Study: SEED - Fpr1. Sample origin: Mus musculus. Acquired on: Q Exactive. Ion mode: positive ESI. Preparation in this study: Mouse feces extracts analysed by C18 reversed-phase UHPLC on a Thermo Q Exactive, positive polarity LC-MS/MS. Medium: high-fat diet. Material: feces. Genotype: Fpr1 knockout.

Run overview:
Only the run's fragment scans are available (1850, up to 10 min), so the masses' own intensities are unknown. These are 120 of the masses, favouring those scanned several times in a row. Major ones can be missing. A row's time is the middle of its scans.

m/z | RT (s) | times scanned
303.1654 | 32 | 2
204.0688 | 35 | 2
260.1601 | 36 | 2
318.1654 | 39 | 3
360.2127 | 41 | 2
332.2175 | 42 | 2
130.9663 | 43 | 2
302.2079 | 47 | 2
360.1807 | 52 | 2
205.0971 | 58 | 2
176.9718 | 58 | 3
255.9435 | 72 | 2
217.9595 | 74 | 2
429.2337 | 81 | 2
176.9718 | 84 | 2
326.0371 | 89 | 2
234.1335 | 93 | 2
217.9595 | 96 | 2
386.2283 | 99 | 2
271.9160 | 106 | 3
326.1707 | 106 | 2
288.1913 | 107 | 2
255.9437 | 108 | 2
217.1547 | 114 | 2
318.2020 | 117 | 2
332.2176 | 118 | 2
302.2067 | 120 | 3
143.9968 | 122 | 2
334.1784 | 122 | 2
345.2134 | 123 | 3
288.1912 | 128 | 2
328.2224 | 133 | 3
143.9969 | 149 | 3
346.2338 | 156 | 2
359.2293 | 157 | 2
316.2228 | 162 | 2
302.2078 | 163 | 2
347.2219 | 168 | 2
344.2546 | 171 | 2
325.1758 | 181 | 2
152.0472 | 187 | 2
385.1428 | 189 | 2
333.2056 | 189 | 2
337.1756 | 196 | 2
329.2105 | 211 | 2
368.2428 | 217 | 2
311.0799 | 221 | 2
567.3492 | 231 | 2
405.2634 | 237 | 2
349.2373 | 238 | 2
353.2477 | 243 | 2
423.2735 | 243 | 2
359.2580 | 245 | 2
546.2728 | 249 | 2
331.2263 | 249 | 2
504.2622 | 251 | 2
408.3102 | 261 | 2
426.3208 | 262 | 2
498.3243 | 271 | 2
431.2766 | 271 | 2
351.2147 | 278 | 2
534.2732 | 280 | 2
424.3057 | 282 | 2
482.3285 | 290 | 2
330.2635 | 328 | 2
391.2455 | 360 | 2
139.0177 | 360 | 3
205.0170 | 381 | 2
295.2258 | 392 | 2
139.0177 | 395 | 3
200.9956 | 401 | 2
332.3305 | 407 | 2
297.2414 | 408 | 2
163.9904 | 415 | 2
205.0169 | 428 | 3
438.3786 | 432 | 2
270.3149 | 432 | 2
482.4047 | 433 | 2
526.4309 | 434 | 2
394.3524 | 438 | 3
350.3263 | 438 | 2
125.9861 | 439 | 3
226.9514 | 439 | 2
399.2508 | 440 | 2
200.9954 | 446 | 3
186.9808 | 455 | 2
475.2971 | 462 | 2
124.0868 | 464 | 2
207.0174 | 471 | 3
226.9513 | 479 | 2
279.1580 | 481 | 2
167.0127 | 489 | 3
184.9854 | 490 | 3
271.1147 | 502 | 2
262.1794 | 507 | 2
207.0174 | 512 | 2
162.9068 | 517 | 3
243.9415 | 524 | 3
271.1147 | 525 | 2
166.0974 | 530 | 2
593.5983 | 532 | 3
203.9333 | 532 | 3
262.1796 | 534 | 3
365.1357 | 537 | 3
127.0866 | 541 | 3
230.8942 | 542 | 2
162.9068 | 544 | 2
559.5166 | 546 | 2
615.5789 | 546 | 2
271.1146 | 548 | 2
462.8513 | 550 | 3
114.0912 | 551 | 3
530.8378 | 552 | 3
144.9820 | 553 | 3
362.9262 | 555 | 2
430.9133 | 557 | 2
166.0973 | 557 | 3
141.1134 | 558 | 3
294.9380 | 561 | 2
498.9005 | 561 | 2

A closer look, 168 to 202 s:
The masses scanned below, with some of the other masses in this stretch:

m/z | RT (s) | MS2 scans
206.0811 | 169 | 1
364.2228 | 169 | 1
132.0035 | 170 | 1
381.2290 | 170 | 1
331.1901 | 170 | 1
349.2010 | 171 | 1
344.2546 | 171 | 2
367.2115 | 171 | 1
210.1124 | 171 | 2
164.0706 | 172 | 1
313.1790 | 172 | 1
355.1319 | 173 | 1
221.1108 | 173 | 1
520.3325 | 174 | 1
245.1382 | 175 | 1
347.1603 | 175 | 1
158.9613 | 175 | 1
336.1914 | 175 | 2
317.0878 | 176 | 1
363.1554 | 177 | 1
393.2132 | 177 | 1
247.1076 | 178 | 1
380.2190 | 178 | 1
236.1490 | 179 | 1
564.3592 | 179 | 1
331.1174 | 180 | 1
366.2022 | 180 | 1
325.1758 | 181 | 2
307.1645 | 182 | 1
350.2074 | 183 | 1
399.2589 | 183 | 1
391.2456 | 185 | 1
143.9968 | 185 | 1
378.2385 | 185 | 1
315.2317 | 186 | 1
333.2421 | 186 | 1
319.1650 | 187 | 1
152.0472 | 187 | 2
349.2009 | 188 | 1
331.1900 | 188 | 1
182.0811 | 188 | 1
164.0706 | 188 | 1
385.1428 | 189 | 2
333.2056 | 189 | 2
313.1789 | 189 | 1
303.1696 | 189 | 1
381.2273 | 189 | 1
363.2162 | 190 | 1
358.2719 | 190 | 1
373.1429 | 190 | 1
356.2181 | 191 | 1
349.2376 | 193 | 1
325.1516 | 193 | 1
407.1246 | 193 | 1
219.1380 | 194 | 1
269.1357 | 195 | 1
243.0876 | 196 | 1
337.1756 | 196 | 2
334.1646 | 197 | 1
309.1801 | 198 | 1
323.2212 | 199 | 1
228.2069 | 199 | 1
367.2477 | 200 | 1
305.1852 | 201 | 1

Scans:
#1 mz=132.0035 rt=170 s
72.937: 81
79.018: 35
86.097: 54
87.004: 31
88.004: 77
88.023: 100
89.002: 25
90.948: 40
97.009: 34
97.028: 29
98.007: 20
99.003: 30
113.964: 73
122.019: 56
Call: Unassigned.

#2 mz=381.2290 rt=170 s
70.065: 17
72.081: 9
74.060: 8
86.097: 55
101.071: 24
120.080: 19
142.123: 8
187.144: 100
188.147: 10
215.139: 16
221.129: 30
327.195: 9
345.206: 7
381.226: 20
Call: Fragments with one fitting formula: 120.080 C8H10N+, 101.071 C4H9N2O+, 86.097 C5H12N+, 74.060 C3H8NO+, 72.081 C4H10N+, 70.065 C4H8N+.

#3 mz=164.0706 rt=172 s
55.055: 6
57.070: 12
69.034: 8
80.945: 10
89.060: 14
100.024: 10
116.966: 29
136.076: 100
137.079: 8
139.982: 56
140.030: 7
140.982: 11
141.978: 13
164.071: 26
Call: Composition C9H10NO2+; not identified further. Another ion of the same compound would help confirm this.

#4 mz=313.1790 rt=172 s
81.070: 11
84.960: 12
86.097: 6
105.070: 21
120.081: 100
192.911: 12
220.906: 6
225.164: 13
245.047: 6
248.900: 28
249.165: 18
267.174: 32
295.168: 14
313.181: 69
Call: Neutral losses: H2O to 295.168, CH2O2 to 267.174. Fragments with one fitting formula: 120.081 C8H10N+, 105.070 C8H9+, 86.097 C5H12N+, 81.070 C6H9+.

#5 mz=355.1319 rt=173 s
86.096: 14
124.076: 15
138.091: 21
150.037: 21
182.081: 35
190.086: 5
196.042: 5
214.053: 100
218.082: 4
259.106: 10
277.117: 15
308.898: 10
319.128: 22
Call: Fragments with one fitting formula: 124.076 C7H10NO+, 86.096 C5H12N+. Formula candidates: C16H23N2O5S+, score 0.18.

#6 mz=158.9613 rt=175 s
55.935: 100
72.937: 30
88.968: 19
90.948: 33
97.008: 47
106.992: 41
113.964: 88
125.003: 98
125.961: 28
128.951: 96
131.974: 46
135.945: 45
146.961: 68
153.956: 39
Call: Reads as salt cluster ion. (p = 0.80)

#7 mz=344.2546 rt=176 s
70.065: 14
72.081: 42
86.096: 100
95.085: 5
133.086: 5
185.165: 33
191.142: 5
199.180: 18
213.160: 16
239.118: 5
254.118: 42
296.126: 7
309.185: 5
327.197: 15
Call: Likely formula C17H33N3O4 ([M+H]+, ion C17H34N3O4+). (p = 0.91).
Ranked candidates for C17H33N3O4 [M+H]+:
Val-Ile-Ile, CCC(C)C(NC(=O)C(NC(=O)C(N)C(C)C)C(C)CC)C(=O)O, p=0.06
Val-Ile-Leu, CCC(C)C(NC(=O)C(N)C(C)C)C(=O)NC(CC(C)C)C(=O)O, p=0.04
Val-Leu-Ile, CCC(C)C(NC(=O)C(CC(C)C)NC(=O)C(N)C(C)C)C(=O)O, p=0.03
not listed, p=0.87
Assigned peaks:
70.065: C4H8N+
72.081: C4H10N+
86.096: C5H12N+
95.085: C7H11+
185.165: C10H21N2O+
199.180: C11H23N2O+
213.160: C11H21N2O2+

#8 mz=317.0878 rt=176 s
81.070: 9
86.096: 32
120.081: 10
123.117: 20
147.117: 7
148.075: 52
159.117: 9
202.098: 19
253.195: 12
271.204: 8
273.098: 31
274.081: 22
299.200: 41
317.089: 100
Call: Ion formula probably C14H13N4O5+. This spectrum alone may not be enough to confirm it.

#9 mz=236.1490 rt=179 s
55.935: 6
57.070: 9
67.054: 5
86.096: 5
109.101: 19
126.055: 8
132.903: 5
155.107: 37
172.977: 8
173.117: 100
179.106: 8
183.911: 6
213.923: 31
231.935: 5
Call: Likely formula C10H18O5 ([M+NH4]+, ion C10H22NO5+). (p = 0.93).
Ranked candidates for C10H18O5 [M+NH4]+:
2-Hydroxydecanedioic acid, O=C(O)CCCCCCCC(O)C(=O)O, p=0.12
not listed, p=0.88
Assigned peaks:
57.070: C4H9+
67.054: C5H7+
109.101: C8H13+
155.107: C9H15O2+
173.117: C9H17O3+ (loss of CH5NO2)

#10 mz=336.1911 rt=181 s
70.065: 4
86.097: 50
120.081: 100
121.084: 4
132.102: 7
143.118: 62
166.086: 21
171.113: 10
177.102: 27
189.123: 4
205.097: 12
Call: [M+H]+ of C17H25N3O4; a weak lead is Gly-Leu-Phe, CC(C)CC(NC(=O)CN)C(=O)NC(Cc1ccccc1)C(=O)O or something close to it. (p = 0.52). Likely class: Carboxylic acids and derivatives.
Ranked candidates for C17H25N3O4 [M+H]+:
Gly-Leu-Phe, CC(C)CC(NC(=O)CN)C(=O)NC(Cc1ccccc1)C(=O)O, p=0.29
Gly-Phe-Leu, CC(C)CC(NC(=O)C(Cc1ccccc1)NC(=O)CN)C(=O)O, p=0.05
Gly-Phe-Ile, CCC(C)C(NC(=O)C(Cc1ccccc1)NC(=O)CN)C(=O)O, p=0.05
Gly-Ile-Phe, CCC(C)C(NC(=O)CN)C(=O)NC(Cc1ccccc1)C(=O)O, p=0.05
not listed, p=0.56
Assigned peaks:
70.065: C4H8N+
86.097: C5H12N+
120.081: C8H10N+
132.102: C6H14NO2+
143.118: C7H15N2O+
166.086: C9H12NO2+
171.113: C8H15N2O2+
177.102: C10H13N2O+
189.123: C8H17N2O3+
205.097: C11H13N2O2+

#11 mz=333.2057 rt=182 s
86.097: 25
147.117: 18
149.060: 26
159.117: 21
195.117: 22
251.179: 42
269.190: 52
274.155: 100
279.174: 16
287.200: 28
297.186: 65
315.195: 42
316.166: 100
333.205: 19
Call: Neutral losses: H2O to 315.195, 2 H2O to 297.186, CH2O2 to 287.200, CH2O2 + H2O to 269.190. Fragments with one fitting formula: 159.117 C12H15+, 147.117 C11H15+, 86.097 C5H12N+.

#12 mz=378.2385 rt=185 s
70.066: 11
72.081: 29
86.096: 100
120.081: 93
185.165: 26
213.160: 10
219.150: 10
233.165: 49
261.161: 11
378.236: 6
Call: Likely formula C20H31N3O4 ([M+H]+, ion C20H32N3O4+). (p = 1.00).
Ranked candidates for C20H31N3O4 [M+H]+:
Ile-Phe-Val, CCC(C)C(N)C(=O)NC(Cc1ccccc1)C(=O)NC(C(=O)O)C(C)C, p=0.23
Leu-Phe-Val, CC(C)CC(N)C(=O)NC(Cc1ccccc1)C(=O)NC(C(=O)O)C(C)C, p=0.05
Leu-Val-Phe, CC(C)CC(N)C(=O)NC(C(=O)NC(Cc1ccccc1)C(=O)O)C(C)C, p=0.04
not listed, p=0.68
Assigned peaks:
70.066: C4H8N+
72.081: C4H10N+
86.096: C5H12N+
120.081: C8H10N+
185.165: C10H21N2O+
213.160: C11H21N2O2+
219.150: C13H19N2O+
233.165: C14H21N2O+
261.161: C15H21N2O2+
378.236: C20H32N3O4+ (precursor)

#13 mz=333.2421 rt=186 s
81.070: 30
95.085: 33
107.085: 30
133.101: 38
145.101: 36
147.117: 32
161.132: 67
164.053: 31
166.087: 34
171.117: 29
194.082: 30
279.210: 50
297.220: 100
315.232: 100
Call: Composition C21H33O3+; not identified further. (p = 1.00).
Ranked candidates:
21-Hydroxypregnenolone, CC12CCC(O)CC1=CCC1C2CCC2(C)C(C(=O)CO)CCC12 as [M+H]+, p=0.36
Tetrahydrocorticosterone, CC12CC(O)C3C(CCC4CC(O)CCC43C)C1CCC2C(=O)CO as [M+H-H2O]+, p=0.18
CC1(O)OCC23CCC4C(CC=C5CC(O)CCC54C)C2CCC13 as [M+H]+, p=0.11
CC12OCC34CCC5C(CCC6CC(O)CCC65C)C3(CCC14)O2 as [M+H]+, p=0.06
Alfaxalone, CC(=O)C1CCC2C3CCC4CC(O)CCC4(C)C3C(=O)CC12C as [M+H]+, p=0.05
not listed, p=0.24
Assigned peaks:
81.070: C6H9+
95.085: C7H11+
107.085: C8H11+
133.101: C10H13+
145.101: C11H13+
147.117: C11H15+
161.132: C12H17+
171.117: C13H15+
279.210: C21H27+ (loss of 3 H2O)
297.220: C21H29O+ (loss of 2 H2O)
315.232: C21H31O2+ (loss of H2O)

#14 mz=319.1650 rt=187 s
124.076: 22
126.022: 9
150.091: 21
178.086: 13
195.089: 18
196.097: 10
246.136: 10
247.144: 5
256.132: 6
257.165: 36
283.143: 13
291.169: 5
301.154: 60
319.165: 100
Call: Likely formula C17H22N2O4 ([M+H]+, ion C17H23N2O4+). (p = 0.90).
Assigned peaks:
124.076: C7H10NO+
150.091: C9H12NO+
178.086: C10H12NO2+
195.089: C10H13NO3+•
196.097: C10H14NO3+
246.136: C14H18N2O2+•
247.144: C14H19N2O2+ (loss of C3H4O2)
256.132: C16H18NO2+ (loss of CH5NO2)
257.165: C16H21N2O+ (loss of CH2O3)
283.143: C17H19N2O2+ (loss of 2 H2O)
291.169: C16H23N2O3+ (loss of CO)
301.154: C17H21N2O3+ (loss of H2O)
319.165: C17H23N2O4+ (precursor)

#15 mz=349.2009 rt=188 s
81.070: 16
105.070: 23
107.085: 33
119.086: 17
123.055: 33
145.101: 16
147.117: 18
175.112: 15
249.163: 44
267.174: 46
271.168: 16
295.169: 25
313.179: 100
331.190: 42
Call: Likely formula C20H28O5 ([M+H]+, ion C20H29O5+). (p = 0.80).
Assigned peaks:
81.070: C6H9+
105.070: C8H9+
107.085: C8H11+
119.086: C9H11+
145.101: C11H13+
147.117: C11H15+
175.112: C12H15O+
249.163: C19H21+
267.174: C19H23O+
271.168: C18H23O2+ (loss of C2H6O3)
295.169: C20H23O2+ (loss of 3 H2O)
313.179: C20H25O3+ (loss of 2 H2O)
331.190: C20H27O4+ (loss of H2O)

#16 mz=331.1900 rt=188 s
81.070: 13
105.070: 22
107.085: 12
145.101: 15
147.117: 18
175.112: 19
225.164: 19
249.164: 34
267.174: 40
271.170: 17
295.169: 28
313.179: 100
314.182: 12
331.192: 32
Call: Comes out with scan 15, and the two masses fit one molecule, C20H28O5, as [M+H]+ there and [M+H-H2O]+ here. So this ion is probably C20H27O4+.
Assigned peaks:
81.070: C6H9+
105.070: C8H9+
107.085: C8H11+
145.101: C11H13+
147.117: C11H15+
175.112: C12H15O+
225.164: C17H21+
249.164: C19H21+
267.174: C19H23O+ (loss of CH2O2 + H2O)
271.170: C18H23O2+ (loss of C2H4O2)
295.169: C20H23O2+ (loss of 2 H2O)
313.179: C20H25O3+ (loss of H2O)
331.192: C20H27O4+ (precursor)

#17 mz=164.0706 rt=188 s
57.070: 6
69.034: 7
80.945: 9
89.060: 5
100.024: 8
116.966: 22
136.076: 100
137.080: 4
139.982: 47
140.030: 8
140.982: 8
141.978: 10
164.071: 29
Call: Composition C9H10NO2+; not identified further. Another ion of the same compound would help confirm this. (p = 0.95).
Assigned peaks:
69.034: C4H5O+ (loss of C5H5NO)
136.076: C8H10NO+ (loss of CO)
164.071: C9H10NO2+ (precursor)

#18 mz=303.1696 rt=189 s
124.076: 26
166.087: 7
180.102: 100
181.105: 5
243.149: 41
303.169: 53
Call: Likely formula C17H22N2O3 ([M+H]+, ion C17H23N2O3+). (p = 0.91). Likely class: Tetrapyrroles and derivatives.
Ranked candidates for C17H22N2O3 [M+H]+:
CCC1=C(C)C(=O)NC1=Cc1[nH]c(C)c(CCC(=O)O)c1C, p=0.17
CCC1=C(C)C(=O)NC1=Cc1[nH]c(C)c(CC(=O)OC)c1C, p=0.04
C=CC1=C(C)C(Cc2[nH]cc(CCC(=O)OC)c2C)NC1=O, p=0.04
not listed, p=0.75
Assigned peaks:
124.076: C7H10NO+
166.087: C9H12NO2+
180.102: C10H14NO2+
243.149: C15H19N2O+ (loss of C2H4O2)
303.169: C17H23N2O3+ (precursor)

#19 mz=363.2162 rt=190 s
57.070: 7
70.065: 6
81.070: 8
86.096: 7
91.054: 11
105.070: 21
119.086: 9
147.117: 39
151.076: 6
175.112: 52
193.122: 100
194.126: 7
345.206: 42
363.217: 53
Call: Composition C21H31O5+; not identified further. (p = 1.00).
Ranked candidates for C21H30O5 [M+H]+:
Poststerone, CC(=O)C1CCC2(O)C3=CC(=O)C4CC(O)C(O)CC4(C)C3CCC12C, p=0.12
Chaetopenoid D, CCC(C=CC=CC(=O)OC1C=CC2=CC(O)C(O)CC2(C)C1C)CO, p=0.11
not listed, p=0.77
Assigned peaks:
57.070: C4H9+
81.070: C6H9+
91.054: C7H7+
105.070: C8H9+
119.086: C9H11+
147.117: C11H15+
151.076: C9H11O2+
175.112: C12H15O+
193.122: C12H17O2+
345.206: C21H29O4+ (loss of H2O)
363.217: C21H31O5+ (precursor)

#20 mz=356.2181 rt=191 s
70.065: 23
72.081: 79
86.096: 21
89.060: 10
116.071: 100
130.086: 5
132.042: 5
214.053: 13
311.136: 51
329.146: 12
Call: Likely formula C17H29N3O5 ([M+H]+, ion C17H30N3O5+). (p = 0.95). Likely class: Carboxylic acids and derivatives.
Assigned peaks:
70.065: C4H8N+
72.081: C4H10N+
86.096: C5H12N+
116.071: C5H10NO2+
130.086: C6H12NO2+

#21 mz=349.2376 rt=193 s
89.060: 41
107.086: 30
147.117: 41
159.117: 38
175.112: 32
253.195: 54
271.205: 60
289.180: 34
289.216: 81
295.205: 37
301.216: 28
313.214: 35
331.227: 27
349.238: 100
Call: Neutral losses: H2O to 331.227, 3 H2O to 295.205, C2H4O2 to 289.216. Fragments with one fitting formula: 159.117 C12H15+, 147.117 C11H15+, 107.086 C8H11+, 89.060 C4H9O2+.

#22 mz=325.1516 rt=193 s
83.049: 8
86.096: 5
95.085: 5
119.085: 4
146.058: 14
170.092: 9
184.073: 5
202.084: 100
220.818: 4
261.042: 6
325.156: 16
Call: Appears at about the same time as scan 18, and together they fit one molecule, C17H22N2O3, as [M+H]+ there and [M+Na]+ here. So this ion is probably C17H22N2NaO3+.
Assigned peaks:
83.049: C5H7O+
86.096: C5H12N+
95.085: C7H11+
119.085: C9H11+
146.058: C7H9NNaO+
202.084: C10H13NNaO2+
325.156: C17H22N2NaO3+ (precursor)

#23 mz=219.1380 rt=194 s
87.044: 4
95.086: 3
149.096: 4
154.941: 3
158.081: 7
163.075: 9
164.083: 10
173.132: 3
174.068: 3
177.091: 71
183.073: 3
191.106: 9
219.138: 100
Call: Composition C14H19O2+; not identified further. (p = 0.99).
Ranked candidates for C14H18O2 [M+H]+:
2,2,7,7-tetramethyl-3,6-dihydrofuro[3,2-g][1]benzofuran, CC1(C)Cc2ccc3c(c2O1)OC(C)(C)C3, p=0.23
2,2-dimethyl-7-(2-methylprop-2-enoxy)-3H-1-benzofuran, C=C(C)COc1cccc2c1OC(C)(C)C2, p=0.17
not listed, p=0.60
Assigned peaks:
87.044: C4H7O2+
95.086: C7H11+
149.096: C10H13O+ (loss of C4H6O)
163.075: C10H11O2+ (loss of C4H8)
164.083: C10H12O2+•
173.132: C13H17+ (loss of CH2O2)
177.091: C11H13O2+ (loss of C3H6)
191.106: C12H15O2+ (loss of C2H4)
219.138: C14H19O2+ (precursor)

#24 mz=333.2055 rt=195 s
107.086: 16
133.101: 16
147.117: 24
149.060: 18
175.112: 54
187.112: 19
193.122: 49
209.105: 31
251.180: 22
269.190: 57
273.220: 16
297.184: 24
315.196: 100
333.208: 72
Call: Composition C20H29O4+; not identified further. (p = 1.00).
Assigned peaks:
107.086: C8H11+
133.101: C10H13+
147.117: C11H15+
149.060: C9H9O2+
175.112: C12H15O+
187.112: C13H15O+
193.122: C12H17O2+
251.180: C19H23+
269.190: C19H25O+ (loss of CH2O2 + H2O)
297.184: C20H25O2+ (loss of 2 H2O)
315.196: C20H27O3+ (loss of H2O)
333.208: C20H29O4+ (precursor)

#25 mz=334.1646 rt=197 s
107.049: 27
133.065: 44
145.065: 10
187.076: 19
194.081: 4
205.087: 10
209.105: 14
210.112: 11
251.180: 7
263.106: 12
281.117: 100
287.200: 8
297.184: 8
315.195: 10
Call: Likely formula C18H20O5 ([M+NH4]+, ion C18H24NO5+). (p = 0.95).
Assigned peaks:
107.049: C7H7O+
133.065: C9H9O+
145.065: C10H9O+
187.076: C12H11O2+
194.081: C10H12NO3+
205.087: C12H13O3+
209.105: C11H15NO3+•
210.112: C11H16NO3+
263.106: C18H15O2+
281.117: C18H17O3+ (loss of 2 H2O + NH3)

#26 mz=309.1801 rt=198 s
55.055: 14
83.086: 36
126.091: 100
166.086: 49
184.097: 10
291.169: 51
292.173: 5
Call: Ion C16H25N2O4+; neutral C16H24N2O4, RDBE 6; structure open.
Assigned peaks:
55.055: C4H7+
83.086: C6H11+
126.091: C7H12NO+
166.086: C9H12NO2+
184.097: C9H14NO3+
291.169: C16H23N2O3+ (loss of H2O)

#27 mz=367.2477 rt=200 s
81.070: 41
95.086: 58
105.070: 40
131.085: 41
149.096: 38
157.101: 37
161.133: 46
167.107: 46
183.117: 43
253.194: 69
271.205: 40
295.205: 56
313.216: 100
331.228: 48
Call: Composition C21H35O5+; not identified further. (p = 0.99).
Assigned peaks:
81.070: C6H9+
95.086: C7H11+
105.070: C8H9+
131.085: C10H11+
149.096: C10H13O+
157.101: C12H13+
161.133: C12H17+
167.107: C10H15O2+
183.117: C14H15+
253.194: C19H25+
271.205: C19H27O+
295.205: C21H27O+
313.216: C21H29O2+ (loss of 3 H2O)
331.228: C21H31O3+ (loss of 2 H2O)

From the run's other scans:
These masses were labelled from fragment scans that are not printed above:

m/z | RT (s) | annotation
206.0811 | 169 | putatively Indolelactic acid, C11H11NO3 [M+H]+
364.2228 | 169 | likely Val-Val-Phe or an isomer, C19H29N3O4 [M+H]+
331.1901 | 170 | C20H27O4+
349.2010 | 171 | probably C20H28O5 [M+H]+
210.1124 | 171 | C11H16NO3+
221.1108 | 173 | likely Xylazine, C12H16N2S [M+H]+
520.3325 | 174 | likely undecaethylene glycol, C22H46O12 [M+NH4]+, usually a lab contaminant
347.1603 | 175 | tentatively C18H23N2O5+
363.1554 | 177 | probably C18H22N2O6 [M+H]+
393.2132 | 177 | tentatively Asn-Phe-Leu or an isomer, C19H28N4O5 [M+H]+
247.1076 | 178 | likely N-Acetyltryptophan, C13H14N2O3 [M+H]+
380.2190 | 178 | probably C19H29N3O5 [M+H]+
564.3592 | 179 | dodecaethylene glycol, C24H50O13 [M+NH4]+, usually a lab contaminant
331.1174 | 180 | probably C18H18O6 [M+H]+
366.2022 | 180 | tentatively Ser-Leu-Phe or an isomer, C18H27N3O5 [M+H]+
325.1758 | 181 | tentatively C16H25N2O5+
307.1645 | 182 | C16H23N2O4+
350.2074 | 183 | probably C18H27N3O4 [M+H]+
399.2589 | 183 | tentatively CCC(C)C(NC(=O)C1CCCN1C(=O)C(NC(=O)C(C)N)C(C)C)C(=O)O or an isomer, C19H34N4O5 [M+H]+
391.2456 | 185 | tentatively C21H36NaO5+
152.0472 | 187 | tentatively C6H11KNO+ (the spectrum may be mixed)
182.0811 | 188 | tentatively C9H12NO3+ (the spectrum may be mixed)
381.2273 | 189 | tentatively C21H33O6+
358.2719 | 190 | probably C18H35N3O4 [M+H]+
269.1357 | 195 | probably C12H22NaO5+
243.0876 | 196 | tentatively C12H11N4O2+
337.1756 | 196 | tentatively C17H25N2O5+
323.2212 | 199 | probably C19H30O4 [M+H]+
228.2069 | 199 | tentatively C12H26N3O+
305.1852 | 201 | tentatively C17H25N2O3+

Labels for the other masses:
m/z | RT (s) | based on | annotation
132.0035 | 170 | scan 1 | unassigned
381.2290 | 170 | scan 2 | unassigned
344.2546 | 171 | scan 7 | probably C17H33N3O4 [M+H]+
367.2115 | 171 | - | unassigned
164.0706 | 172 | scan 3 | probably C9H10NO2+
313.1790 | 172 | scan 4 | unassigned
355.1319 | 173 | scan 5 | unassigned
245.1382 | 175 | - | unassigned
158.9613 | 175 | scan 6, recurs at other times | probably a salt cluster ion (perhaps background, or a peak's tail)
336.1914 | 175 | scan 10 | tentatively Gly-Leu-Phe or an isomer, C17H25N3O4 [M+H]+
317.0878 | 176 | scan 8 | tentatively C14H13N4O5+
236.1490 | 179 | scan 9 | probably C10H18O5 [M+NH4]+
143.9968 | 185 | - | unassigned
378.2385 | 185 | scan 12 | probably C20H31N3O4 [M+H]+
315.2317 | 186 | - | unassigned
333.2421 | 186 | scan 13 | C21H33O3+
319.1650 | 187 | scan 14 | probably C17H22N2O4 [M+H]+
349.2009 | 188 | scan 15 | probably C20H28O5 [M+H]+
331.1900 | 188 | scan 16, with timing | probably [M+H-H2O]+ of the molecule that gives 349.2009 (C20H28O5)
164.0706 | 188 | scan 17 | probably C9H10NO2+
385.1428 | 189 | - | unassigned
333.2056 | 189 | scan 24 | C20H29O4+
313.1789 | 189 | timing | probably [M+H-2H2O]+ of the molecule that gives 349.2009 (C20H28O5)
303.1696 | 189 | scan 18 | probably C17H22N2O3 [M+H]+
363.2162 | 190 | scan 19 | C21H31O5+
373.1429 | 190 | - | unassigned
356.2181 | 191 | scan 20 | probably C17H29N3O5 [M+H]+
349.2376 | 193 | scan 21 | unassigned
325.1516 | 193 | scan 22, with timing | probably [M+Na]+ of the molecule that gives 303.1696 (C17H22N2O3)
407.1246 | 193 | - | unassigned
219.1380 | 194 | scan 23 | C14H19O2+
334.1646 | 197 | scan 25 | probably C18H20O5 [M+NH4]+
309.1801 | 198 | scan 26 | C16H25N2O4+
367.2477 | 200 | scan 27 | C21H35O5+

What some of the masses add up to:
- At 188 s, 3 masses probably come from one molecule, C20H28O5: 349.2009 [M+H]+, 331.1900 [M+H-H2O]+ and 313.1789 [M+H-2H2O]+.
- At 189 s, 2 masses probably come from one molecule, C17H22N2O3: 303.1696 [M+H]+ and 325.1516 [M+Na]+.